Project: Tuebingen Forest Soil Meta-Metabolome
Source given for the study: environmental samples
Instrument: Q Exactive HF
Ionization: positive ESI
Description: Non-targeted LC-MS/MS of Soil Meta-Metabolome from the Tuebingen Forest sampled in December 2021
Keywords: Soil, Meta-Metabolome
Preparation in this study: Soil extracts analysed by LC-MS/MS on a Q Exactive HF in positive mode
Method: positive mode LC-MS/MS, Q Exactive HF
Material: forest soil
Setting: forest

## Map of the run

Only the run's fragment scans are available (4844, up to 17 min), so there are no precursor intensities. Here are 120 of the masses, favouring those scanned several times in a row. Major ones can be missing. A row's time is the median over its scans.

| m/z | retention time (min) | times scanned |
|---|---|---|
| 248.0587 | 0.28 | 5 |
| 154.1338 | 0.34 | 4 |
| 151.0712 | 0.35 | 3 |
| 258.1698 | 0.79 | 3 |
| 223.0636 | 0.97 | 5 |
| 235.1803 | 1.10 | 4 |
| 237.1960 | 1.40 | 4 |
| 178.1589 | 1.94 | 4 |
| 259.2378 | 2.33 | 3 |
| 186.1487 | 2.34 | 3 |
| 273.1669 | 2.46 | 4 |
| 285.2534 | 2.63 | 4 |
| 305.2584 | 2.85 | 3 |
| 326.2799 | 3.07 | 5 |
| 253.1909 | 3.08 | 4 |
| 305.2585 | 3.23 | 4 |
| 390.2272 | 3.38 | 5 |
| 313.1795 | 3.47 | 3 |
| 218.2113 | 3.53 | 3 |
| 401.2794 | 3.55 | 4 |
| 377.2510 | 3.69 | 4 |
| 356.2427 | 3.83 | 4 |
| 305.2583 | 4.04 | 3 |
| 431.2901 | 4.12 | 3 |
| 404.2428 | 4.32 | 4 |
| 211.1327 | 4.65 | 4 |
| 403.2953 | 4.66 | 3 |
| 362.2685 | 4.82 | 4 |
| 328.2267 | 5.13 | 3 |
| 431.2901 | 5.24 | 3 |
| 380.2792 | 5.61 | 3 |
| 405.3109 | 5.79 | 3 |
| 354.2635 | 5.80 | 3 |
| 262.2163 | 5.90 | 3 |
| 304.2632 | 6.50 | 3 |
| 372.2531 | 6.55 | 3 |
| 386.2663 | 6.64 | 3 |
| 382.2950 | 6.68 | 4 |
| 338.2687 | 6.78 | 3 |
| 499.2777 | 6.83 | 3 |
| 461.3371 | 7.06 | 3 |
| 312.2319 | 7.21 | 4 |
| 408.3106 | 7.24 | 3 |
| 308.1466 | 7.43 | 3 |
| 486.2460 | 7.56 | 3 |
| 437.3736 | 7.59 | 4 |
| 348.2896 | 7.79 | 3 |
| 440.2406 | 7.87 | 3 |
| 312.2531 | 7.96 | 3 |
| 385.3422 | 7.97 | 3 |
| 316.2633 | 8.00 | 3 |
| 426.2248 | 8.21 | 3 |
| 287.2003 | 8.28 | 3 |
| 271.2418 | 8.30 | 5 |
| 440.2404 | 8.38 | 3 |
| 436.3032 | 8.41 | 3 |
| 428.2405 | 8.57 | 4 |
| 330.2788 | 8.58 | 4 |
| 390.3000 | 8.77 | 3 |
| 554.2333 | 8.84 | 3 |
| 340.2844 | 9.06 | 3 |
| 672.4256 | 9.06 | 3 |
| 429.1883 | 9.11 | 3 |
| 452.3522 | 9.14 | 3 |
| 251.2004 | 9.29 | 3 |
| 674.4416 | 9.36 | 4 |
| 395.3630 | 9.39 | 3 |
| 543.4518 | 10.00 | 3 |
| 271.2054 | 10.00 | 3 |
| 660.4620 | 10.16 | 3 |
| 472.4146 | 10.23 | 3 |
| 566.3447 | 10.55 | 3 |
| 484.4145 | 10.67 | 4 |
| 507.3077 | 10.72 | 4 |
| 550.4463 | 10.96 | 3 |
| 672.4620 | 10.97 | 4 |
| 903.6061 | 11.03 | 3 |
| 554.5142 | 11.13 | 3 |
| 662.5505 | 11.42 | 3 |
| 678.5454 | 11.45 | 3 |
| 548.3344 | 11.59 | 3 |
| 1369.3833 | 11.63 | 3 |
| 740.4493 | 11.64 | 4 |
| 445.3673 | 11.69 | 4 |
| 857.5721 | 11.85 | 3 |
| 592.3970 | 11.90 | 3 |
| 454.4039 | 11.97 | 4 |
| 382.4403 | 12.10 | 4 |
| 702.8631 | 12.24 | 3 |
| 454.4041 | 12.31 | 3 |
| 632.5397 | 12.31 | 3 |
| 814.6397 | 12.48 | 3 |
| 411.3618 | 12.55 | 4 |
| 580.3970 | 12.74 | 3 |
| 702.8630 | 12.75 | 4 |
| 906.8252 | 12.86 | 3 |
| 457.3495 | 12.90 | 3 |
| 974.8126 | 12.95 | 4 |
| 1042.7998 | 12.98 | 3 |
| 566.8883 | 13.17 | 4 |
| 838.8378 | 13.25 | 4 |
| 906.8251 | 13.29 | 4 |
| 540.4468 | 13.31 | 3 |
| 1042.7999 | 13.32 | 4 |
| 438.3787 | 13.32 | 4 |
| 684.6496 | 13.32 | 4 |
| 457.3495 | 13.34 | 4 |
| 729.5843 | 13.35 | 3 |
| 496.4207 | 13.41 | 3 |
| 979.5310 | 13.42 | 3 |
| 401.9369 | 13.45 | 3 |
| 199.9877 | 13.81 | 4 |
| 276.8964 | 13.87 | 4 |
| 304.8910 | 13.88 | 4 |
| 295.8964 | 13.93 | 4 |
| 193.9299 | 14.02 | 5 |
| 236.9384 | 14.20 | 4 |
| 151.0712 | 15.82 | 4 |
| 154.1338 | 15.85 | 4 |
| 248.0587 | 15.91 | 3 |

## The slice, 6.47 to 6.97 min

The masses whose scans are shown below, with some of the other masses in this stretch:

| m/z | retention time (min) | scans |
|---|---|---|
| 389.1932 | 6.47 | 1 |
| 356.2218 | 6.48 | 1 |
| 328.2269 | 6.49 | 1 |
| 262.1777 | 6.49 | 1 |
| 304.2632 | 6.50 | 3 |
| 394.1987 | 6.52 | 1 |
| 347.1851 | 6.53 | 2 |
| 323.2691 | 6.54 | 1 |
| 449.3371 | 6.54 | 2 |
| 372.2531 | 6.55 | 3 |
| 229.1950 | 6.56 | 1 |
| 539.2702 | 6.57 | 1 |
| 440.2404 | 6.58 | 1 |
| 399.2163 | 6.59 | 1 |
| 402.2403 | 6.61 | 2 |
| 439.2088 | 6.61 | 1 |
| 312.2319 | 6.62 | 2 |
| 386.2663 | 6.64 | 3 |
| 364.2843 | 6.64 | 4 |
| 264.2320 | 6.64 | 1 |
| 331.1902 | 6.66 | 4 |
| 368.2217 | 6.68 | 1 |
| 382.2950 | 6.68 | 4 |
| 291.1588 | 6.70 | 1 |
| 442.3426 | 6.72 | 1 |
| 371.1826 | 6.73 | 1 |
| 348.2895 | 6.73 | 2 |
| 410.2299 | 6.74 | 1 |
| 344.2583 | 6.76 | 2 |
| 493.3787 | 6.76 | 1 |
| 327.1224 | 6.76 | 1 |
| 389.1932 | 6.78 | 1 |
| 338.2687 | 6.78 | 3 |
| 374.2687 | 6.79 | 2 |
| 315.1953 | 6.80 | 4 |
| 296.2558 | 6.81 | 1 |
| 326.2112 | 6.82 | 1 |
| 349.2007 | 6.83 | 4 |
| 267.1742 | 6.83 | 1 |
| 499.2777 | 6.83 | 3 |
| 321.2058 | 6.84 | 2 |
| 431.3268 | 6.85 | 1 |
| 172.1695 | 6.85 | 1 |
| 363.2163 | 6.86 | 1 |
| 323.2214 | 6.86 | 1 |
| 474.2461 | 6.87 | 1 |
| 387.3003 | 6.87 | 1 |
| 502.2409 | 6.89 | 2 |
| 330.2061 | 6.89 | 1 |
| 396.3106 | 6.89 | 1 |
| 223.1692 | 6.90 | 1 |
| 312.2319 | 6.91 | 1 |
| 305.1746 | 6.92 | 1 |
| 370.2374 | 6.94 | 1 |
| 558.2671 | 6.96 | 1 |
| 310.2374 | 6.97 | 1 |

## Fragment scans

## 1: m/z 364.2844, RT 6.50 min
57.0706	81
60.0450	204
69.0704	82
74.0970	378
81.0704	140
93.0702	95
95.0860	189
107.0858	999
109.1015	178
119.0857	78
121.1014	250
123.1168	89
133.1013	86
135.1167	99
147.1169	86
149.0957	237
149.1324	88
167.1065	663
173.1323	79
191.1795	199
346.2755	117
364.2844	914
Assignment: Ion formula C22H38NO3+; adduct and structure open.
Annotated peaks:
- 364.2844 C22H38NO3+ precursor
- 191.1795 C14H23+
- 167.1065 C10H15O2+
- 149.1324 C11H17+
- 149.0957 C10H13O+
- 119.0857 C9H11+
- 109.1015 C8H13+
- 107.0858 C8H11+
- 95.0860 C7H11+
- 93.0702 C7H9+
- 81.0704 C6H9+
- 74.0970 C4H12N+
- 69.0704 C5H9+
- 60.0450 C2H6NO+
- 57.0706 C4H9+

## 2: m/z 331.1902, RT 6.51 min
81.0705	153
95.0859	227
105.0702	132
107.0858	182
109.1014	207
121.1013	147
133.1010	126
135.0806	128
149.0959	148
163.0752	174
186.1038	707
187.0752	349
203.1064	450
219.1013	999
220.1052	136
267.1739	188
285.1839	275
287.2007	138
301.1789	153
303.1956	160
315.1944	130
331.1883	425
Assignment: Ion formula C20H27O4+; adduct and structure open.
Annotated peaks:
- 331.1883 C20H27O4+ precursor
- 303.1956 C19H27O3+
- 287.2007 C19H27O2+
- 267.1739 C19H23O+
- 219.1013 C13H15O3+
- 203.1064 C13H15O2+
- 187.0752 C12H11O2+
- 186.1038 C13H14O+•
- 163.0752 C10H11O2+
- 149.0959 C10H13O+
- 135.0806 C9H11O+
- 109.1014 C8H13+
- 107.0858 C8H11+
- 105.0702 C8H9+
- 95.0859 C7H11+
- 81.0705 C6H9+

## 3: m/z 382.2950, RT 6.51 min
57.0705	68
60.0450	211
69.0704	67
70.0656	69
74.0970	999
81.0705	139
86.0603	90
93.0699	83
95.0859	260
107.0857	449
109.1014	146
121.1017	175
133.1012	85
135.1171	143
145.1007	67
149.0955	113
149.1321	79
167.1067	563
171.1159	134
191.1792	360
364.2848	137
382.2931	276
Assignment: Ion formula C22H40NO4+; adduct and structure open.
Annotated peaks:
- 382.2931 C22H40NO4+ precursor
- 364.2848 C22H38NO3+
- 191.1792 C14H23+
- 167.1067 C10H15O2+
- 149.1321 C11H17+
- 149.0955 C10H13O+
- 109.1014 C8H13+
- 107.0857 C8H11+
- 95.0859 C7H11+
- 93.0699 C7H9+
- 86.0603 C4H8NO+
- 81.0705 C6H9+
- 74.0970 C4H12N+
- 70.0656 C4H8N+
- 69.0704 C5H9+
- 60.0450 C2H6NO+
- 57.0705 C4H9+

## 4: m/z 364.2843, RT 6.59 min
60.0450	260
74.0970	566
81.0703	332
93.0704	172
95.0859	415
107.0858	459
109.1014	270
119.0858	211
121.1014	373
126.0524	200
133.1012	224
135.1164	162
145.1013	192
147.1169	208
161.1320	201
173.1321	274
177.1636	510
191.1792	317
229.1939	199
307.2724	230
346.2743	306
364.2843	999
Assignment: Ion formula C22H38NO3+; adduct and structure open.
Annotated peaks:
- 364.2843 C22H38NO3+ precursor
- 346.2743 C22H36NO2+
- 191.1792 C14H23+
- 177.1636 C13H21+
- 161.1320 C12H17+
- 119.0858 C9H11+
- 109.1014 C8H13+
- 107.0858 C8H11+
- 95.0859 C7H11+
- 93.0704 C7H9+
- 81.0703 C6H9+
- 74.0970 C4H12N+
- 60.0450 C2H6NO+

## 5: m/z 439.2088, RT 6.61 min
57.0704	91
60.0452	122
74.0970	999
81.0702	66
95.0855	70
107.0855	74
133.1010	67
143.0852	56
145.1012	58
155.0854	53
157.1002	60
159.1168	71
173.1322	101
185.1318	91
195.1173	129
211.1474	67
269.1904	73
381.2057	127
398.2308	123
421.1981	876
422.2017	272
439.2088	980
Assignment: Ion C24H32NaO6+, likely [M+Na]+ of C24H32O6; structure open.

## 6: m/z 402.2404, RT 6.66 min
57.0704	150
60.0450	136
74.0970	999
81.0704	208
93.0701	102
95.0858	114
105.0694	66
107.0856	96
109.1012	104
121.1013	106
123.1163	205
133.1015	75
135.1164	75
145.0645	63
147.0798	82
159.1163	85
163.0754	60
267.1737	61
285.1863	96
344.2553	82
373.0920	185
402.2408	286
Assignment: Best ion formula, uncertain: C22H37KNO3+. This ion alone may not settle the call.
Annotated peaks:
- 402.2408 C22H37KNO3+ precursor
- 267.1737 C19H23O+
- 163.0754 C10H11O2+
- 147.0798 C10H11O+
- 145.0645 C10H9O+
- 109.1012 C8H13+
- 107.0856 C8H11+
- 105.0694 C8H9+
- 95.0858 C7H11+
- 93.0701 C7H9+
- 81.0704 C6H9+
- 74.0970 C4H12N+
- 60.0450 C2H6NO+
- 57.0704 C4H9+

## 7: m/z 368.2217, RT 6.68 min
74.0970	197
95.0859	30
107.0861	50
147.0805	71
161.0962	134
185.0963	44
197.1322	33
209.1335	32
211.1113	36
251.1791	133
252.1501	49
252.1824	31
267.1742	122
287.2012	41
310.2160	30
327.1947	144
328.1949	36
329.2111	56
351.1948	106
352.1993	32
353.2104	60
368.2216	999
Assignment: Best ion formula, uncertain: C23H30NO3+.
Annotated peaks:
- 368.2216 C23H30NO3+ precursor
- 351.1948 C23H27O3+
- 329.2111 C21H29O3+
- 327.1947 C21H27O3+
- 310.2160 C21H28NO+
- 287.2012 C19H27O2+
- 267.1742 C19H23O+
- 252.1501 C18H20O+•
- 251.1791 C19H23+
- 211.1113 C15H15O+
- 209.1335 C16H17+
- 197.1322 C15H17+
- 185.0963 C13H13O+
- 161.0962 C11H13O+
- 147.0805 C10H11O+
- 107.0861 C8H11+
- 95.0859 C7H11+
- 74.0970 C4H12N+

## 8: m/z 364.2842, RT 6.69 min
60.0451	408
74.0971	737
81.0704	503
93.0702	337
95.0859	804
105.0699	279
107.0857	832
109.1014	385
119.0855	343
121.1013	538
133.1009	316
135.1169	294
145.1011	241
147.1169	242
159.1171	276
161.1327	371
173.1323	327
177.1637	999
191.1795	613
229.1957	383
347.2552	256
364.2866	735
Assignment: Ion formula C22H38NO3+; adduct and structure open.
Annotated peaks:
- 364.2866 C22H38NO3+ precursor
- 229.1957 C17H25+
- 191.1795 C14H23+
- 177.1637 C13H21+
- 161.1327 C12H17+
- 119.0855 C9H11+
- 109.1014 C8H13+
- 107.0857 C8H11+
- 105.0699 C8H9+
- 95.0859 C7H11+
- 93.0702 C7H9+
- 81.0704 C6H9+
- 74.0971 C4H12N+
- 60.0451 C2H6NO+

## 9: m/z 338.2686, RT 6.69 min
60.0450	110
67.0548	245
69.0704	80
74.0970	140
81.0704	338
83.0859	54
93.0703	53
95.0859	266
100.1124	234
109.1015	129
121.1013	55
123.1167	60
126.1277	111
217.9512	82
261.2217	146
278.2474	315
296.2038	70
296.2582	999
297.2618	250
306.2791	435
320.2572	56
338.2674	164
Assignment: Ion formula C20H36NO3+; adduct and structure open.
Annotated peaks:
- 338.2674 C20H36NO3+ precursor
- 296.2582 C18H34NO2+
- 278.2474 C18H32NO+
- 261.2217 C18H29O+
- 126.1277 C8H16N+
- 109.1015 C8H13+
- 100.1124 C6H14N+
- 95.0859 C7H11+
- 93.0703 C7H9+
- 83.0859 C6H11+
- 81.0704 C6H9+
- 74.0970 C4H12N+
- 69.0704 C5H9+
- 67.0548 C5H7+
- 60.0450 C2H6NO+

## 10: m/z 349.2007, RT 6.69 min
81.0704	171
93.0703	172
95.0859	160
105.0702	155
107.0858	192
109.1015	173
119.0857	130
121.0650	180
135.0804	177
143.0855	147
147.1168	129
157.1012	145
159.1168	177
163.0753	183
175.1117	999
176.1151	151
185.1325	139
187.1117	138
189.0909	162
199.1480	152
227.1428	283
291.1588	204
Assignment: Ion C20H29O5+, likely [M+H]+ of C20H28O5; structure open.
Annotated peaks:
- 291.1588 C17H23O4+
- 227.1428 C16H19O+
- 199.1480 C15H19+
- 189.0909 C12H13O2+
- 187.1117 C13H15O+
- 185.1325 C14H17+
- 175.1117 C12H15O+
- 163.0753 C10H11O2+
- 157.1012 C12H13+
- 143.0855 C11H11+
- 135.0804 C9H11O+
- 121.0650 C8H9O+
- 119.0857 C9H11+
- 109.1015 C8H13+
- 107.0858 C8H11+
- 105.0702 C8H9+
- 95.0859 C7H11+
- 93.0703 C7H9+
- 81.0704 C6H9+

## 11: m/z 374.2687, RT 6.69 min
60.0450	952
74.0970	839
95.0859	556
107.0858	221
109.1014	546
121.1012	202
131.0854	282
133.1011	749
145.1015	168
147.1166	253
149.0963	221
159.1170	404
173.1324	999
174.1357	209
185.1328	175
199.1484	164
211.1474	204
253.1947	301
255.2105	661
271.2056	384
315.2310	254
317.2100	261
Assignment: Ion C23H36NO3+, likely [M+H]+ of C23H35NO3; structure open. Likely class: Prenol lipids.
Annotated peaks:
- 271.2056 C19H27O+
- 255.2105 C19H27+
- 253.1947 C19H25+
- 211.1474 C16H19+
- 199.1484 C15H19+
- 185.1328 C14H17+
- 149.0963 C10H13O+
- 109.1014 C8H13+
- 107.0858 C8H11+
- 95.0859 C7H11+
- 74.0970 C4H12N+
- 60.0450 C2H6NO+

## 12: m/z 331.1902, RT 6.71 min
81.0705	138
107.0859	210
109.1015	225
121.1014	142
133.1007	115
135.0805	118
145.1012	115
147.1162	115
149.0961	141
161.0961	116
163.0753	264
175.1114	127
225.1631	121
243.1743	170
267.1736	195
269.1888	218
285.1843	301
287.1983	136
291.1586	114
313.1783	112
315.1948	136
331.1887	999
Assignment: Ion formula C20H27O4+; adduct and structure open.
Annotated peaks:
- 331.1887 C20H27O4+ precursor
- 291.1586 C17H23O4+
- 285.1843 C19H25O2+
- 267.1736 C19H23O+
- 243.1743 C17H23O+
- 225.1631 C17H21+
- 175.1114 C12H15O+
- 163.0753 C10H11O2+
- 161.0961 C11H13O+
- 149.0961 C10H13O+
- 135.0805 C9H11O+
- 109.1015 C8H13+
- 107.0859 C8H11+
- 81.0705 C6H9+

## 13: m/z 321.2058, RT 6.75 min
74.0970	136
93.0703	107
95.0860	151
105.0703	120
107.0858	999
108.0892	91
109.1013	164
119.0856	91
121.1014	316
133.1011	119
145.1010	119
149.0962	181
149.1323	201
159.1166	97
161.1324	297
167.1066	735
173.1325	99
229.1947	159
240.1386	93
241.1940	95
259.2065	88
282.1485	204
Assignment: Ion C19H29O4+, likely [M+H]+ of C19H28O4; structure open.
Annotated peaks:
- 259.2065 C18H27O+
- 229.1947 C17H25+
- 167.1066 C10H15O2+
- 161.1324 C12H17+
- 149.1323 C11H17+
- 149.0962 C10H13O+
- 119.0856 C9H11+
- 109.1013 C8H13+
- 107.0858 C8H11+
- 105.0703 C8H9+
- 95.0860 C7H11+
- 93.0703 C7H9+

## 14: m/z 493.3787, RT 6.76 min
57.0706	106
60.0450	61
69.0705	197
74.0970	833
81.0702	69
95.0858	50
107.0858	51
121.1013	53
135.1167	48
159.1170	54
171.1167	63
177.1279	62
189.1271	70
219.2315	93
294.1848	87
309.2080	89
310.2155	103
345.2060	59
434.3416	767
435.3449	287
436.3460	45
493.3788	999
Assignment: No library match. No formula scored well. By mass alone: 171.1167 C13H15+, 107.0858 C8H11+, 95.0858 C7H11+, 81.0702 C6H9+.

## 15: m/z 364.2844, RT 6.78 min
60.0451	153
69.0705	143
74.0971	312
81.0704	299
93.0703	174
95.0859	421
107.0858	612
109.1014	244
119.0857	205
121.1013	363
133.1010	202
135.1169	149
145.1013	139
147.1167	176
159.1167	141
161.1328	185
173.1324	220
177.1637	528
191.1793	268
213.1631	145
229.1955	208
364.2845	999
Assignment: Ion formula C22H38NO3+; adduct and structure open.
Annotated peaks:
- 364.2845 C22H38NO3+ precursor
- 229.1955 C17H25+
- 191.1793 C14H23+
- 177.1637 C13H21+
- 161.1328 C12H17+
- 119.0857 C9H11+
- 109.1014 C8H13+
- 107.0858 C8H11+
- 95.0859 C7H11+
- 93.0703 C7H9+
- 81.0704 C6H9+
- 74.0971 C4H12N+
- 69.0705 C5H9+
- 60.0451 C2H6NO+

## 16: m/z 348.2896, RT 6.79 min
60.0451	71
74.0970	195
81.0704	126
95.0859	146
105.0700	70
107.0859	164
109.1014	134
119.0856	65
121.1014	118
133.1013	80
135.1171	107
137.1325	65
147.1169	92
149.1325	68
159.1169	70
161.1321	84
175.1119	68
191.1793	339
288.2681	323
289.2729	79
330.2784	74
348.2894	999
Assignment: Ion formula C22H38NO2+; adduct and structure open.
Annotated peaks:
- 348.2894 C22H38NO2+ precursor
- 330.2784 C22H36NO+
- 288.2681 C20H34N+
- 191.1793 C14H23+
- 175.1119 C12H15O+
- 161.1321 C12H17+
- 149.1325 C11H17+
- 137.1325 C10H17+
- 119.0856 C9H11+
- 109.1014 C8H13+
- 107.0859 C8H11+
- 105.0700 C8H9+
- 95.0859 C7H11+
- 81.0704 C6H9+
- 74.0970 C4H12N+
- 60.0451 C2H6NO+

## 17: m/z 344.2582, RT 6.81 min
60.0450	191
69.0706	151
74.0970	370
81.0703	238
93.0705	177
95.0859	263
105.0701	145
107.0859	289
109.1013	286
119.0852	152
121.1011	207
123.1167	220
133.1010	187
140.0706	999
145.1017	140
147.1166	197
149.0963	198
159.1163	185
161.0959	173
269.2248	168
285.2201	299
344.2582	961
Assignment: Ion formula C22H34NO2+; adduct and structure open.
Annotated peaks:
- 344.2582 C22H34NO2+ precursor
- 161.0959 C11H13O+
- 149.0963 C10H13O+
- 140.0706 C7H10NO2+
- 119.0852 C9H11+
- 109.1013 C8H13+
- 107.0859 C8H11+
- 105.0701 C8H9+
- 95.0859 C7H11+
- 93.0705 C7H9+
- 81.0703 C6H9+
- 74.0970 C4H12N+
- 69.0706 C5H9+
- 60.0450 C2H6NO+

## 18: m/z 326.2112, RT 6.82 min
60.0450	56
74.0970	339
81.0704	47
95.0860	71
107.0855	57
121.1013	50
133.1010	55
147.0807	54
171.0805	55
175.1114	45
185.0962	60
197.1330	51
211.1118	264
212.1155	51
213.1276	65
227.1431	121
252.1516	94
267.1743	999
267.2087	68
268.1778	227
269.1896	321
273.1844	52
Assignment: Best ion formula, uncertain: C21H28NO2+.
Annotated peaks:
- 273.1844 C18H25O2+
- 269.1896 C19H25O+
- 267.1743 C19H23O+
- 227.1431 C16H19O+
- 213.1276 C15H17O+
- 211.1118 C15H15O+
- 197.1330 C15H17+
- 185.0962 C13H13O+
- 175.1114 C12H15O+
- 171.0805 C12H11O+
- 147.0807 C10H11O+
- 107.0855 C8H11+
- 95.0860 C7H11+
- 81.0704 C6H9+
- 74.0970 C4H12N+
- 60.0450 C2H6NO+

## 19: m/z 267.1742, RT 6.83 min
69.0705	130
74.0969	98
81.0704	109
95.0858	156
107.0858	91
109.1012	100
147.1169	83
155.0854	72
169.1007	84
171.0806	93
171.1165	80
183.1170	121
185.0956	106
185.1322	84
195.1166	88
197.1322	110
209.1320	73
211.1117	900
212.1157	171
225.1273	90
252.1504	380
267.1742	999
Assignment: Best ion formula, uncertain: C19H23O+. Likely class: Steroids and steroid derivatives.
Annotated peaks:
- 267.1742 C19H23O+ precursor
- 252.1504 C18H20O+•
- 225.1273 C16H17O+
- 211.1117 C15H15O+
- 209.1320 C16H17+
- 197.1322 C15H17+
- 195.1166 C15H15+
- 185.1322 C14H17+
- 185.0956 C13H13O+
- 183.1170 C14H15+
- 171.1165 C13H15+
- 171.0806 C12H11O+
- 169.1007 C13H13+
- 155.0854 C12H11+
- 109.1012 C8H13+
- 107.0858 C8H11+
- 95.0858 C7H11+
- 81.0704 C6H9+
- 69.0705 C5H9+

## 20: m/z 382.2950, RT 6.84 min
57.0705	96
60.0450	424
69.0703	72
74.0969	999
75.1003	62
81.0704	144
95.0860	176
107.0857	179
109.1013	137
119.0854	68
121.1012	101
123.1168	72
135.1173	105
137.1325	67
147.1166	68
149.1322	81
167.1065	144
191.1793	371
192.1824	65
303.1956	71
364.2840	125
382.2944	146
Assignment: Ion formula C22H40NO4+; adduct and structure open.
Annotated peaks:
- 382.2944 C22H40NO4+ precursor
- 364.2840 C22H38NO3+
- 191.1793 C14H23+
- 167.1065 C10H15O2+
- 149.1322 C11H17+
- 137.1325 C10H17+
- 119.0854 C9H11+
- 109.1013 C8H13+
- 107.0857 C8H11+
- 95.0860 C7H11+
- 81.0704 C6H9+
- 74.0969 C4H12N+
- 69.0703 C5H9+
- 60.0450 C2H6NO+
- 57.0705 C4H9+

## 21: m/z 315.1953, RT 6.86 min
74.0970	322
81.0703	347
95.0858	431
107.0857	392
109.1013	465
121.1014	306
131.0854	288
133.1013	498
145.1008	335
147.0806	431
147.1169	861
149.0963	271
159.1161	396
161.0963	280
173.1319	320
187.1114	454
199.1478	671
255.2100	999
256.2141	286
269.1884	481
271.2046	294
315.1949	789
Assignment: Ion formula C20H27O3+; adduct and structure open.
Annotated peaks:
- 315.1949 C20H27O3+ precursor
- 199.1478 C15H19+
- 187.1114 C13H15O+
- 161.0963 C11H13O+
- 149.0963 C10H13O+
- 147.0806 C10H11O+
- 109.1013 C8H13+
- 107.0857 C8H11+
- 95.0858 C7H11+
- 81.0703 C6H9+

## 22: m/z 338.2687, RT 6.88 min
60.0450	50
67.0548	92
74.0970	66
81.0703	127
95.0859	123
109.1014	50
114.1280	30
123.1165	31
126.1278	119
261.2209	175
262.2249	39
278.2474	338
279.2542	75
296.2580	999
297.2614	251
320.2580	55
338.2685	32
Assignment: Ion formula C20H36NO3+; adduct and structure open.
Possible structures for C20H35NO3 [M+H]+ (probability):
- 2-acetamidooctadeca-9,12-dienoic acid, CCCCCC=CCC=CCCCCCCC(NC(C)=O)C(=O)O 0.25
- [(2S,3R,11E)-2-acetamidohexadeca-11,15-dien-3-yl] acetate, C=CCCC=CCCCCCCCC(OC(C)=O)C(C)NC(C)=O 0.12
- CC(=O)NCCCCCC=CCC=CCCCCCCCC(=O)O (in silico) 0.03
- not listed 0.60
Annotated peaks:
- 338.2685 C20H36NO3+ precursor
- 320.2580 C20H34NO2+
- 296.2580 C18H34NO2+
- 278.2474 C18H32NO+
- 261.2209 C18H29O+
- 126.1278 C8H16N+
- 109.1014 C8H13+
- 95.0859 C7H11+
- 81.0703 C6H9+
- 74.0970 C4H12N+
- 67.0548 C5H7+
- 60.0450 C2H6NO+

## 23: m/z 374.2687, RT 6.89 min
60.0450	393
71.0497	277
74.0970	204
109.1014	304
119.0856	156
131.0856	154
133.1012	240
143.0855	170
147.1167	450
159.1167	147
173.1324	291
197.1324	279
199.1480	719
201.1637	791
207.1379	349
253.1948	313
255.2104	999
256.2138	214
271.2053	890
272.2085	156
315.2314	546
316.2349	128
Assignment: Ion C23H36NO3+, likely [M+H]+ of C23H35NO3; structure open. Likely class: Prenol lipids.
Annotated peaks:
- 315.2314 C21H31O2+
- 271.2053 C19H27O+
- 255.2104 C19H27+
- 253.1948 C19H25+
- 207.1379 C13H19O2+
- 201.1637 C15H21+
- 199.1480 C15H19+
- 197.1324 C15H17+
- 143.0855 C11H11+
- 119.0856 C9H11+
- 109.1014 C8H13+
- 74.0970 C4H12N+
- 71.0497 C4H7O+
- 60.0450 C2H6NO+

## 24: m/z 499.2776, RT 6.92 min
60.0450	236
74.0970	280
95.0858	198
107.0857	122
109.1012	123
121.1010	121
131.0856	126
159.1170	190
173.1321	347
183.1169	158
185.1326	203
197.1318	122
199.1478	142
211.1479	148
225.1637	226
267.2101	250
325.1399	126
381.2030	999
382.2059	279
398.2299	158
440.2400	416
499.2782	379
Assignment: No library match. No formula scored well. By mass alone: 109.1012 C8H13+, 107.0857 C8H11+, 95.0858 C7H11+.

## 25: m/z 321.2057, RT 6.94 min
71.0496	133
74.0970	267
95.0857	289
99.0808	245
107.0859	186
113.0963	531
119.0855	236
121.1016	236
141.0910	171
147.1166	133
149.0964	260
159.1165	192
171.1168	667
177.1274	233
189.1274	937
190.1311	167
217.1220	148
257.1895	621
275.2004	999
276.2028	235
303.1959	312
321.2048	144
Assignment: Ion C19H29O4+, likely [M+H]+ of C19H28O4; structure open.
Annotated peaks:
- 321.2048 C19H29O4+ precursor
- 303.1959 C19H27O3+
- 275.2004 C18H27O2+
- 257.1895 C18H25O+
- 217.1220 C14H17O2+
- 189.1274 C13H17O+
- 177.1274 C12H17O+
- 171.1168 C13H15+
- 149.0964 C10H13O+
- 141.0910 C8H13O2+
- 119.0855 C9H11+
- 113.0963 C7H13O+
- 107.0859 C8H11+
- 99.0808 C6H11O+
- 95.0857 C7H11+
- 71.0496 C4H7O+

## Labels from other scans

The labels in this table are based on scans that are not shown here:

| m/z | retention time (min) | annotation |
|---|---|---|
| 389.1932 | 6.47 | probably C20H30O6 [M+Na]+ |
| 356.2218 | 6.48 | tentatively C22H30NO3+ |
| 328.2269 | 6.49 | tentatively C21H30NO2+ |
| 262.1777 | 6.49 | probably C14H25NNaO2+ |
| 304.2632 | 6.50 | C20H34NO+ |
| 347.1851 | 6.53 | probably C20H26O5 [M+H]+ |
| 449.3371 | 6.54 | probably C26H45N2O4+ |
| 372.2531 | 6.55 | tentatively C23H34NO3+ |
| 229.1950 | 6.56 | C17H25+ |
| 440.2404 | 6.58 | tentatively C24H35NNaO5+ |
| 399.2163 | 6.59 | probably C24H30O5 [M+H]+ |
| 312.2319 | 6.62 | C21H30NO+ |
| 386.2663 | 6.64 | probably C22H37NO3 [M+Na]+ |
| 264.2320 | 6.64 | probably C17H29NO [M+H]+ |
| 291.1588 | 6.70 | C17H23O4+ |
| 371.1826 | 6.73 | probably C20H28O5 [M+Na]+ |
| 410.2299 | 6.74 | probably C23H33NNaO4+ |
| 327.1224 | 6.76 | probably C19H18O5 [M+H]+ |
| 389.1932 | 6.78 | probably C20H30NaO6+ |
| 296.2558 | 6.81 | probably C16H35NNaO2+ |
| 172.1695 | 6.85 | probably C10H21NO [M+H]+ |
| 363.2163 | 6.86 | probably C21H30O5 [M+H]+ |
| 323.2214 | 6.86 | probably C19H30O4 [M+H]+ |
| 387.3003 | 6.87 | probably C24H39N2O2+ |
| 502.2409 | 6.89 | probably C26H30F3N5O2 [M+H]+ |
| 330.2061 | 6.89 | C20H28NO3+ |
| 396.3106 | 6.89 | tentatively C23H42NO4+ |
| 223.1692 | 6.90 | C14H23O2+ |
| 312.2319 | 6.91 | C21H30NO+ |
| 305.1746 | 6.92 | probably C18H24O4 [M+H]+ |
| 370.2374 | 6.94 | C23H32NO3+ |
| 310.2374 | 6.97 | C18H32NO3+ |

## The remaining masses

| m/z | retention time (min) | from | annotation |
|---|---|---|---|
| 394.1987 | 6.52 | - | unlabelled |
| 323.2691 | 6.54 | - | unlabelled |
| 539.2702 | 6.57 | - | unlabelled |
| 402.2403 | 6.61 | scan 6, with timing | probably [M+K]+ of the molecule that gives 386.2663 (C22H37NO3) |
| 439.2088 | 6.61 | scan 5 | probably C24H32O6 [M+Na]+ |
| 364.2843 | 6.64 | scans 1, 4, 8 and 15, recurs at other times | C22H38NO3+ (perhaps background, or a peak's tail) |
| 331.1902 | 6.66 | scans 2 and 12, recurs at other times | C20H27O4+ (perhaps background, or a peak's tail) |
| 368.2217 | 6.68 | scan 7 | tentatively C23H30NO3+ |
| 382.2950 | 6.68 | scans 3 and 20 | C22H40NO4+ |
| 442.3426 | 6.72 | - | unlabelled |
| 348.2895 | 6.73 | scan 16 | C22H38NO2+ |
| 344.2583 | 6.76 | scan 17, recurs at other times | C22H34NO2+ (perhaps background, or a peak's tail) |
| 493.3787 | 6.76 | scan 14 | unlabelled |
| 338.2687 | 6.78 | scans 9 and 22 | C20H36NO3+ |
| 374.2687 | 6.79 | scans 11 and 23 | probably C23H35NO3 [M+H]+ |
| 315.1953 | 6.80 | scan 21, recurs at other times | C20H27O3+ (perhaps background, or a peak's tail) |
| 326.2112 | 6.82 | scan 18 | tentatively C21H28NO2+ |
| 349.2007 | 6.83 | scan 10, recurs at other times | probably C20H28O5 [M+H]+ (perhaps background, or a peak's tail) |
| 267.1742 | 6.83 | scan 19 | tentatively C19H23O+ |
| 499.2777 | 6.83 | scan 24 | unlabelled |
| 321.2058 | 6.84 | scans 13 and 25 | probably C19H28O4 [M+H]+ |
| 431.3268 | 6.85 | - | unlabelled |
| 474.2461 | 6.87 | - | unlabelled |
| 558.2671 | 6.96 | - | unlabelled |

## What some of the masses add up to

- At 6.64 min, 2 masses probably come from one molecule, C22H37NO3: 386.2663 [M+Na]+ and 402.2403 [M+K]+.